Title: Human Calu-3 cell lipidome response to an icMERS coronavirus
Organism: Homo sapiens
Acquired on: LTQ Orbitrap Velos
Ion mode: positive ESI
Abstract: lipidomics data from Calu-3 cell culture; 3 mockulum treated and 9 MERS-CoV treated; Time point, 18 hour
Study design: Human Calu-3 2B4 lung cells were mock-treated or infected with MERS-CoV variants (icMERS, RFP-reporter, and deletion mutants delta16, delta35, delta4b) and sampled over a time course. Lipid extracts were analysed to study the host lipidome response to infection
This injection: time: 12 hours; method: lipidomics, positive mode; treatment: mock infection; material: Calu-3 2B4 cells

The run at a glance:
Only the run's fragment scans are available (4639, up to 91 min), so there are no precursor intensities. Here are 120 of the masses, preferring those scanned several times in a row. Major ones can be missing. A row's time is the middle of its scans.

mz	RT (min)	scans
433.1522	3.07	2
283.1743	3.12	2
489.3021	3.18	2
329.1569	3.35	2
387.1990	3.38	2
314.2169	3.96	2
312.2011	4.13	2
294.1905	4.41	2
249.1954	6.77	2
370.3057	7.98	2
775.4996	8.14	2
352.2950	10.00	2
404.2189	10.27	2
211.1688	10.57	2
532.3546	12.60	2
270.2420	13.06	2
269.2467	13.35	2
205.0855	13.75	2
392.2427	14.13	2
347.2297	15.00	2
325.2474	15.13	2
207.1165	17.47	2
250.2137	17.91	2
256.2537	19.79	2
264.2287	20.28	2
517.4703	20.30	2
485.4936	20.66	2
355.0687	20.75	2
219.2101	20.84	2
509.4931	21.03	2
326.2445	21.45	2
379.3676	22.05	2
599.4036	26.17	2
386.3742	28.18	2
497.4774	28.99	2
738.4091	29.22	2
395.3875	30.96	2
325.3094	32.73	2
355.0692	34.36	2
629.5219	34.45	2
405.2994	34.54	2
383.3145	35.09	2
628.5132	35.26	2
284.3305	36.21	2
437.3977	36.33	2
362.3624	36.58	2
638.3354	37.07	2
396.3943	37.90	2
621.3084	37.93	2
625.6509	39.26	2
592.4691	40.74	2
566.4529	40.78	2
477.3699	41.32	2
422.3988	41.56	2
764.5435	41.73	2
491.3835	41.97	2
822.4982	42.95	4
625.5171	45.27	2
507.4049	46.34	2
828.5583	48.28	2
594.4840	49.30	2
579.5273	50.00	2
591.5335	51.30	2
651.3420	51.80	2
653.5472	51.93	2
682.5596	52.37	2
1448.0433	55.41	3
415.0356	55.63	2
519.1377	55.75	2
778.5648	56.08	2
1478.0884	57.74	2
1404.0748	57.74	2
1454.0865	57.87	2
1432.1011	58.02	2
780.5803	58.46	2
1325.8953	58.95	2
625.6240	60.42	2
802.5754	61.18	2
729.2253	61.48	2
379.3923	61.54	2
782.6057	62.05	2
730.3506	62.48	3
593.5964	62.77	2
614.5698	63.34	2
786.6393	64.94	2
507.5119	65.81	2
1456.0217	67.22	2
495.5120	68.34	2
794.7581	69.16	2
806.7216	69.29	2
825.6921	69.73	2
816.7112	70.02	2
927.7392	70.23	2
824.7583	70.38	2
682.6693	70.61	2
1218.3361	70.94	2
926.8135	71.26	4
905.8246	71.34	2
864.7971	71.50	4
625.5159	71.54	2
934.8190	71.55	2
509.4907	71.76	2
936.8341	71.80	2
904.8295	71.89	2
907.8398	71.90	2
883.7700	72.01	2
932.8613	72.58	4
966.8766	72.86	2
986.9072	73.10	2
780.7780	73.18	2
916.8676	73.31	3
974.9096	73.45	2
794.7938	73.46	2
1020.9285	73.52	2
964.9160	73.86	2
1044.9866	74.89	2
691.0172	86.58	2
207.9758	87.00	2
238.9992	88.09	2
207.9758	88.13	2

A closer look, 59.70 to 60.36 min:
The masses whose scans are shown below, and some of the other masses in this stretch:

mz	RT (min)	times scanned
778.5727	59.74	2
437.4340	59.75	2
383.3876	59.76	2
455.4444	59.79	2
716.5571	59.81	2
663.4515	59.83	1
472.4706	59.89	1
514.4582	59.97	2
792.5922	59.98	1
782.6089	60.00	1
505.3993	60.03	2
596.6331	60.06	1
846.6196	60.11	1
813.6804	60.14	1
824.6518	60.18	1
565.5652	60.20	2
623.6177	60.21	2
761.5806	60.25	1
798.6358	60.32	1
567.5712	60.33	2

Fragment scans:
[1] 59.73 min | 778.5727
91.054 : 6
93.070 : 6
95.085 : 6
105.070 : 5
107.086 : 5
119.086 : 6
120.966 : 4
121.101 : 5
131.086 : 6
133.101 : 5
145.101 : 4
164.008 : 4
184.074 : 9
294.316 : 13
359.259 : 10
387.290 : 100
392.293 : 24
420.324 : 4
Composition C45H81NO7P+; not identified further. Class: Glycerophospholipids.
Peak formulas, by exact mass: 420.324 C22H47NO4P+; 392.293 C20H43NO4P+; 387.290 C25H39O3+; 359.259 C23H35O3+; 294.316 C20H40N+; 184.074 C5H15NO4P+; 133.101 C10H13+; 131.086 C10H11+; 121.101 C9H13+; 119.086 C9H11+; 107.086 C8H11+; 105.070 C8H9+; 95.085 C7H11+; 93.070 C7H9+; 91.054 C7H7+

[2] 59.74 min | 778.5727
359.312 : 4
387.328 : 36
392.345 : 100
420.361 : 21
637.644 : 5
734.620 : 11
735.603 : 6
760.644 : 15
Composition C45H81NO7P+; not identified further. Class: Glycerophospholipids. A better scan would help confirm this.
Peak formulas, by exact mass: 420.361 C23H51NO3P+; 387.328 C26H43O2+

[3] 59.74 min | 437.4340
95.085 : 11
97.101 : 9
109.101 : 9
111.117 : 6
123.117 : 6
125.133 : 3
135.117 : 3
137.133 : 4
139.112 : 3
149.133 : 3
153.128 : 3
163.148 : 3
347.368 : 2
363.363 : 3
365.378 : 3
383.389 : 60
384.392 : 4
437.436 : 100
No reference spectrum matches. Tentative formulas, best first: C29H57O2+ 0.88. Under C29H57O2+: peaks explained: 383.389 C25H51O2+, 365.378 C25H49O+, 363.363 C25H47O+, 347.368 C25H47+, 163.148 C12H19+, 153.128 C10H17O+, 149.133 C11H17+, 139.112 C9H15O+, 137.133 C10H17+, 135.117 C10H15+, 125.133 C9H17+, 123.117 C9H15+, 111.117 C8H15+, 109.101 C8H13+, 97.101 C7H13+, 95.085 C7H11+.

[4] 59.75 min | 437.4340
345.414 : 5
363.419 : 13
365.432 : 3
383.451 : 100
Ion formula probably C29H57O2+. This ion alone may not settle the call. Much of the strong signal is not assigned to this ion.

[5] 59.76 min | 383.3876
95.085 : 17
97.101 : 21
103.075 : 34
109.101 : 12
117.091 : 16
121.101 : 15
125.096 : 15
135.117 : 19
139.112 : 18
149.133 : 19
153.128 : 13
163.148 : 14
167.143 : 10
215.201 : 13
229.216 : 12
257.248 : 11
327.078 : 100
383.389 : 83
Ion C25H51O2+, likely [M+H]+ of C25H50O2; structure open. Class: Fatty Acyls.
Chance of each structure for C25H50O2 [M+H]+: Methyl tetracosanoate, CCCCCCCCCCCCCCCCCCCCCCCC(=O)OC 38%; something else 62%
Peak formulas, by exact mass: 383.389 C25H51O2+ (precursor); 257.248 C16H33O2+; 229.216 C14H29O2+; 215.201 C13H27O2+; 167.143 C11H19O+; 163.148 C12H19+; 153.128 C10H17O+; 149.133 C11H17+; 139.112 C9H15O+; 135.117 C10H15+; 125.096 C8H13O+; 121.101 C9H13+; 117.091 C6H13O2+; 109.101 C8H13+; 103.075 C5H11O2+; 97.101 C7H13+; 95.085 C7H11+

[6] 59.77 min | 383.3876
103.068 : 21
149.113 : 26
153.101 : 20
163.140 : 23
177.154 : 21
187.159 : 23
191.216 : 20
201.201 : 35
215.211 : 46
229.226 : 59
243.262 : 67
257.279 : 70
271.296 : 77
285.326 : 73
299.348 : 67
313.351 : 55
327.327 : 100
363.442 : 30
Ion formula probably C25H51O2+. Much of the strong signal is not assigned to this ion.

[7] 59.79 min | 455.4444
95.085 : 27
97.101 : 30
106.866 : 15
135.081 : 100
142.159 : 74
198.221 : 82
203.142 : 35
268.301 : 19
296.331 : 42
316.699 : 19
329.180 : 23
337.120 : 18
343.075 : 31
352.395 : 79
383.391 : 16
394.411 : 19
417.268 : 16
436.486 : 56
Ion formula probably C29H59O3+. A better scan would help confirm this.

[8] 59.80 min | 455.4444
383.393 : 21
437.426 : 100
Ion formula probably C29H59O3+. A better scan would help confirm this. Much of the strong signal is not assigned to this ion.

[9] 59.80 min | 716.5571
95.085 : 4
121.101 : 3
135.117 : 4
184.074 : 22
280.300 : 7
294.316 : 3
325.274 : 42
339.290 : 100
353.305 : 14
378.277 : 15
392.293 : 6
Ion C40H79NO7P+, likely [M+H]+ of C40H78NO7P; structure open. Class: Glycerophospholipids.
Peak formulas, by exact mass: 392.293 C20H43NO4P+; 378.277 C19H41NO4P+; 353.305 C22H41O3+; 339.290 C21H39O3+; 325.274 C20H37O3+; 280.300 C19H38N+; 184.074 C5H15NO4P+; 135.117 C10H15+; 95.085 C7H11+

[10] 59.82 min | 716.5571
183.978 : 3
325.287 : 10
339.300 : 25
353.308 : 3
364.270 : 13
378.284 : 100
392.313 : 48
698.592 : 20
Ion formula probably C40H79NO7P+.

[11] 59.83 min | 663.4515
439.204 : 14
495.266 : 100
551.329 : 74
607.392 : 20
Likely Tris(2,4-di-tert-butylphenyl)phosphate, CC(C)(C)c1ccc(OP(=O)(Oc2ccc(C(C)(C)C)cc2C(C)(C)C)Oc2ccc(C(C)(C)C)cc2C(C)(C)C)c(C(C)(C)C)c1 or a close isomer (C42H63O4P, [M+H]+). Class: Organic phosphoric acids and derivatives.
Chance of each structure for C42H63O4P [M+H]+: Tris(2,4-di-tert-butylphenyl)phosphate, CC(C)(C)c1ccc(OP(=O)(Oc2ccc(C(C)(C)C)cc2C(C)(C)C)Oc2ccc(C(C)(C)C)cc2C(C)(C)C)c(C(C)(C)C)c1 40%; tris(3,5-ditert-butylphenyl) phosphate, CC(C)(C)c1cc(OP(=O)(Oc2cc(C(C)(C)C)cc(C(C)(C)C)c2)Oc2cc(C(C)(C)C)cc(C(C)(C)C)c2)cc(C(C)(C)C)c1 4%; something else 56%
Peak formulas, by exact mass: 607.392 C38H56O4P+ (loss of C4H8); 551.329 C34H48O4P+; 495.266 C30H40O4P+; 439.204 C26H32O4P+

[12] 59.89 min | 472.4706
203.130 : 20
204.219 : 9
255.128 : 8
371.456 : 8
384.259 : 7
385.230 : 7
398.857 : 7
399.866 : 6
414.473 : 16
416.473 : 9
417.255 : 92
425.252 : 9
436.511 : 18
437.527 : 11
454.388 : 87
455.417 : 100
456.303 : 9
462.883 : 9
Ion formula probably C29H62NO3+. A better scan would help confirm this. Much of the strong signal is not assigned to this ion.

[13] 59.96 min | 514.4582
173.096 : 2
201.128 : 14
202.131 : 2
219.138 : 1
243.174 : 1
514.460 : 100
Composition C32H61NNaO2+; not identified further. This ion alone may not settle the call.

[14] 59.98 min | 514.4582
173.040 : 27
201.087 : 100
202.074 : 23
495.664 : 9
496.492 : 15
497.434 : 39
Composition C32H61NNaO2+; not identified further. This ion alone may not settle the call.

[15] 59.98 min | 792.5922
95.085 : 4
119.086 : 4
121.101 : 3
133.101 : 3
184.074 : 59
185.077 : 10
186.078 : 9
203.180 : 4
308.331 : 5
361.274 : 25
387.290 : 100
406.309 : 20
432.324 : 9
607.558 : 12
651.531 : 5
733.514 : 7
Ion formula probably C46H83NO7P+. Class: Glycerophospholipids.
Peak formulas, by exact mass: 651.531 C36H76O7P+; 432.324 C23H47NO4P+; 406.309 C21H45NO4P+; 387.290 C25H39O3+; 361.274 C23H37O3+; 308.331 C21H42N+; 184.074 C5H15NO4P+

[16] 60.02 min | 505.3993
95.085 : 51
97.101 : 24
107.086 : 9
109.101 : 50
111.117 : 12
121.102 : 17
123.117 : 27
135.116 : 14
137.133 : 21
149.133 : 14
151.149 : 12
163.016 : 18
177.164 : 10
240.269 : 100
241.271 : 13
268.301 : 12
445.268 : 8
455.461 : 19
Ion formula probably C30H53N2O4+. A better scan would help confirm this.
Peak formulas, by exact mass: 268.301 C18H38N+; 240.269 C16H34N+; 177.164 C13H21+; 151.149 C11H19+; 149.133 C11H17+; 137.133 C10H17+; 135.116 C10H15+; 123.117 C9H15+; 121.102 C9H13+; 111.117 C8H15+; 109.101 C8H13+; 107.086 C8H11+; 97.101 C7H13+; 95.085 C7H11+

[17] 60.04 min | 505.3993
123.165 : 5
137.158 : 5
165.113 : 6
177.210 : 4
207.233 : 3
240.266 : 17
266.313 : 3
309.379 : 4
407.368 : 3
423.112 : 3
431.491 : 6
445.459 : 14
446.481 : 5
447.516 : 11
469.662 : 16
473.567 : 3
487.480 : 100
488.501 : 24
Ion formula probably C30H53N2O4+. A better scan would help confirm this.

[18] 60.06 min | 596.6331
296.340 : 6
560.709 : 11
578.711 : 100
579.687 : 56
Ion formula probably C39H82NO2+.

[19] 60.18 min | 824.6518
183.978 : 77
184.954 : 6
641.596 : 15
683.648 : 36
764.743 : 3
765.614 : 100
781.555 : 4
Composition C48H91NO7P+; not identified further. Class: Glycerophospholipids. A better scan would help confirm this.
Peak formulas, by exact mass: 765.614 C46H86O6P+ (loss of C2H5NO); 683.648 C43H88O3P+

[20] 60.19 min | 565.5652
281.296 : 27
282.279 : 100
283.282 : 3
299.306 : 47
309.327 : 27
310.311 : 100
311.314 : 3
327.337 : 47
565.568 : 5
Composition C36H73N2O2+; not identified further. Class: Fatty Acyls.
Peak formulas, by exact mass: 565.568 C36H73N2O2+ (precursor); 327.337 C20H43N2O+; 310.311 C20H40NO+; 309.327 C20H41N2+; 299.306 C18H39N2O+; 282.279 C18H36NO+; 281.296 C18H37N2+

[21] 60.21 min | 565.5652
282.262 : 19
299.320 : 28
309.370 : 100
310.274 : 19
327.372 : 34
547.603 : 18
Composition C36H73N2O2+; not identified further. A better scan would help confirm this. Much of the strong signal is not assigned to this ion.

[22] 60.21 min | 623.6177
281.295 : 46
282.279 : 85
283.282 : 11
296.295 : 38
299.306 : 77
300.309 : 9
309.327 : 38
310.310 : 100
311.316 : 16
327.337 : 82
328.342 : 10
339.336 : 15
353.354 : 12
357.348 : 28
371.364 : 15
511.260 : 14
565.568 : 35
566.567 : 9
Ion formula probably C38H79N4O2+. A better scan would help confirm this.
Chance of each structure for C38H78N4O2 [M+H]+: CCCCCCCCCCCCCCCC(=O)NCCNCCNCCNC(=O)CCCCCCCCCCCCCCC 27%; something else 73%
Peak formulas, by exact mass: 565.568 C36H73N2O2+ (loss of C2H6N2); 371.364 C22H47N2O2+; 357.348 C21H45N2O2+; 353.354 C22H45N2O+; 327.337 C20H43N2O+; 310.310 C20H40NO+; 309.327 C20H41N2+; 299.306 C18H39N2O+; 296.295 C19H38NO+; 282.279 C18H36NO+; 281.295 C18H37N2+

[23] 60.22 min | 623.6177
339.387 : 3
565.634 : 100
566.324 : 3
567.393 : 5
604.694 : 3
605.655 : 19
Ion formula probably C38H79N4O2+. A better scan would help confirm this. Much of the strong signal is not assigned to this ion.

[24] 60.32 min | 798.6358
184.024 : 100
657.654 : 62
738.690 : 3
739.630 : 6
Ion formula probably C46H89NO7P+. A better scan would help confirm this.

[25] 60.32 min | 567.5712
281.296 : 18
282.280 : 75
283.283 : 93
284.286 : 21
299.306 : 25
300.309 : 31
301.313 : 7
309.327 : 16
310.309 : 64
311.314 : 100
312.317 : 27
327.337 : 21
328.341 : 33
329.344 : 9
Composition C36H73N2O2+; not identified further. The selected precursor is its M+2 isotope peak.

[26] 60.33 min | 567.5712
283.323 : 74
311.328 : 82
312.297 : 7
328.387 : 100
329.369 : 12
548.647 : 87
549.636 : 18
Ion formula probably C36H73N2O2+. The selected precursor is its M+2 isotope peak.

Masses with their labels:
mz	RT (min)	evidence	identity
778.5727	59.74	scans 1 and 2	C45H81NO7P+
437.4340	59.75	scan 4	tentatively C29H57O2+ (the spectrum may be mixed)
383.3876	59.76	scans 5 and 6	probably C25H50O2 [M+H]+
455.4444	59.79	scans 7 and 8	tentatively C29H59O3+
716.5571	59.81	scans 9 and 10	probably C40H78NO7P [M+H]+
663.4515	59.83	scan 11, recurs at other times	likely Tris(2,4-di-tert-butylphenyl)phosphate or an isomer, C42H63O4P [M+H]+, usually a lab contaminant (perhaps background, or a peak's tail)
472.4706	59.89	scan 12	tentatively C29H62NO3+ (the spectrum may be mixed)
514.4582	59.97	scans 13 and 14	probably C32H61NNaO2+
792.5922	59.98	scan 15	tentatively C46H83NO7P+
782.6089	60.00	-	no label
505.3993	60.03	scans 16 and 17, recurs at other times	tentatively C30H53N2O4+ (perhaps background, or a peak's tail)
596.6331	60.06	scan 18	tentatively C39H82NO2+
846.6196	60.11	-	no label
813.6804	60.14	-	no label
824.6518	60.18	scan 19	probably C48H91NO7P+
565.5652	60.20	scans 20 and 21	C36H73N2O2+
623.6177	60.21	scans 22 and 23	tentatively C38H79N4O2+
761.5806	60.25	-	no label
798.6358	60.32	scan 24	tentatively C46H89NO7P+
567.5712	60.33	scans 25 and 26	perhaps an isotope peak of C36H73N2O2+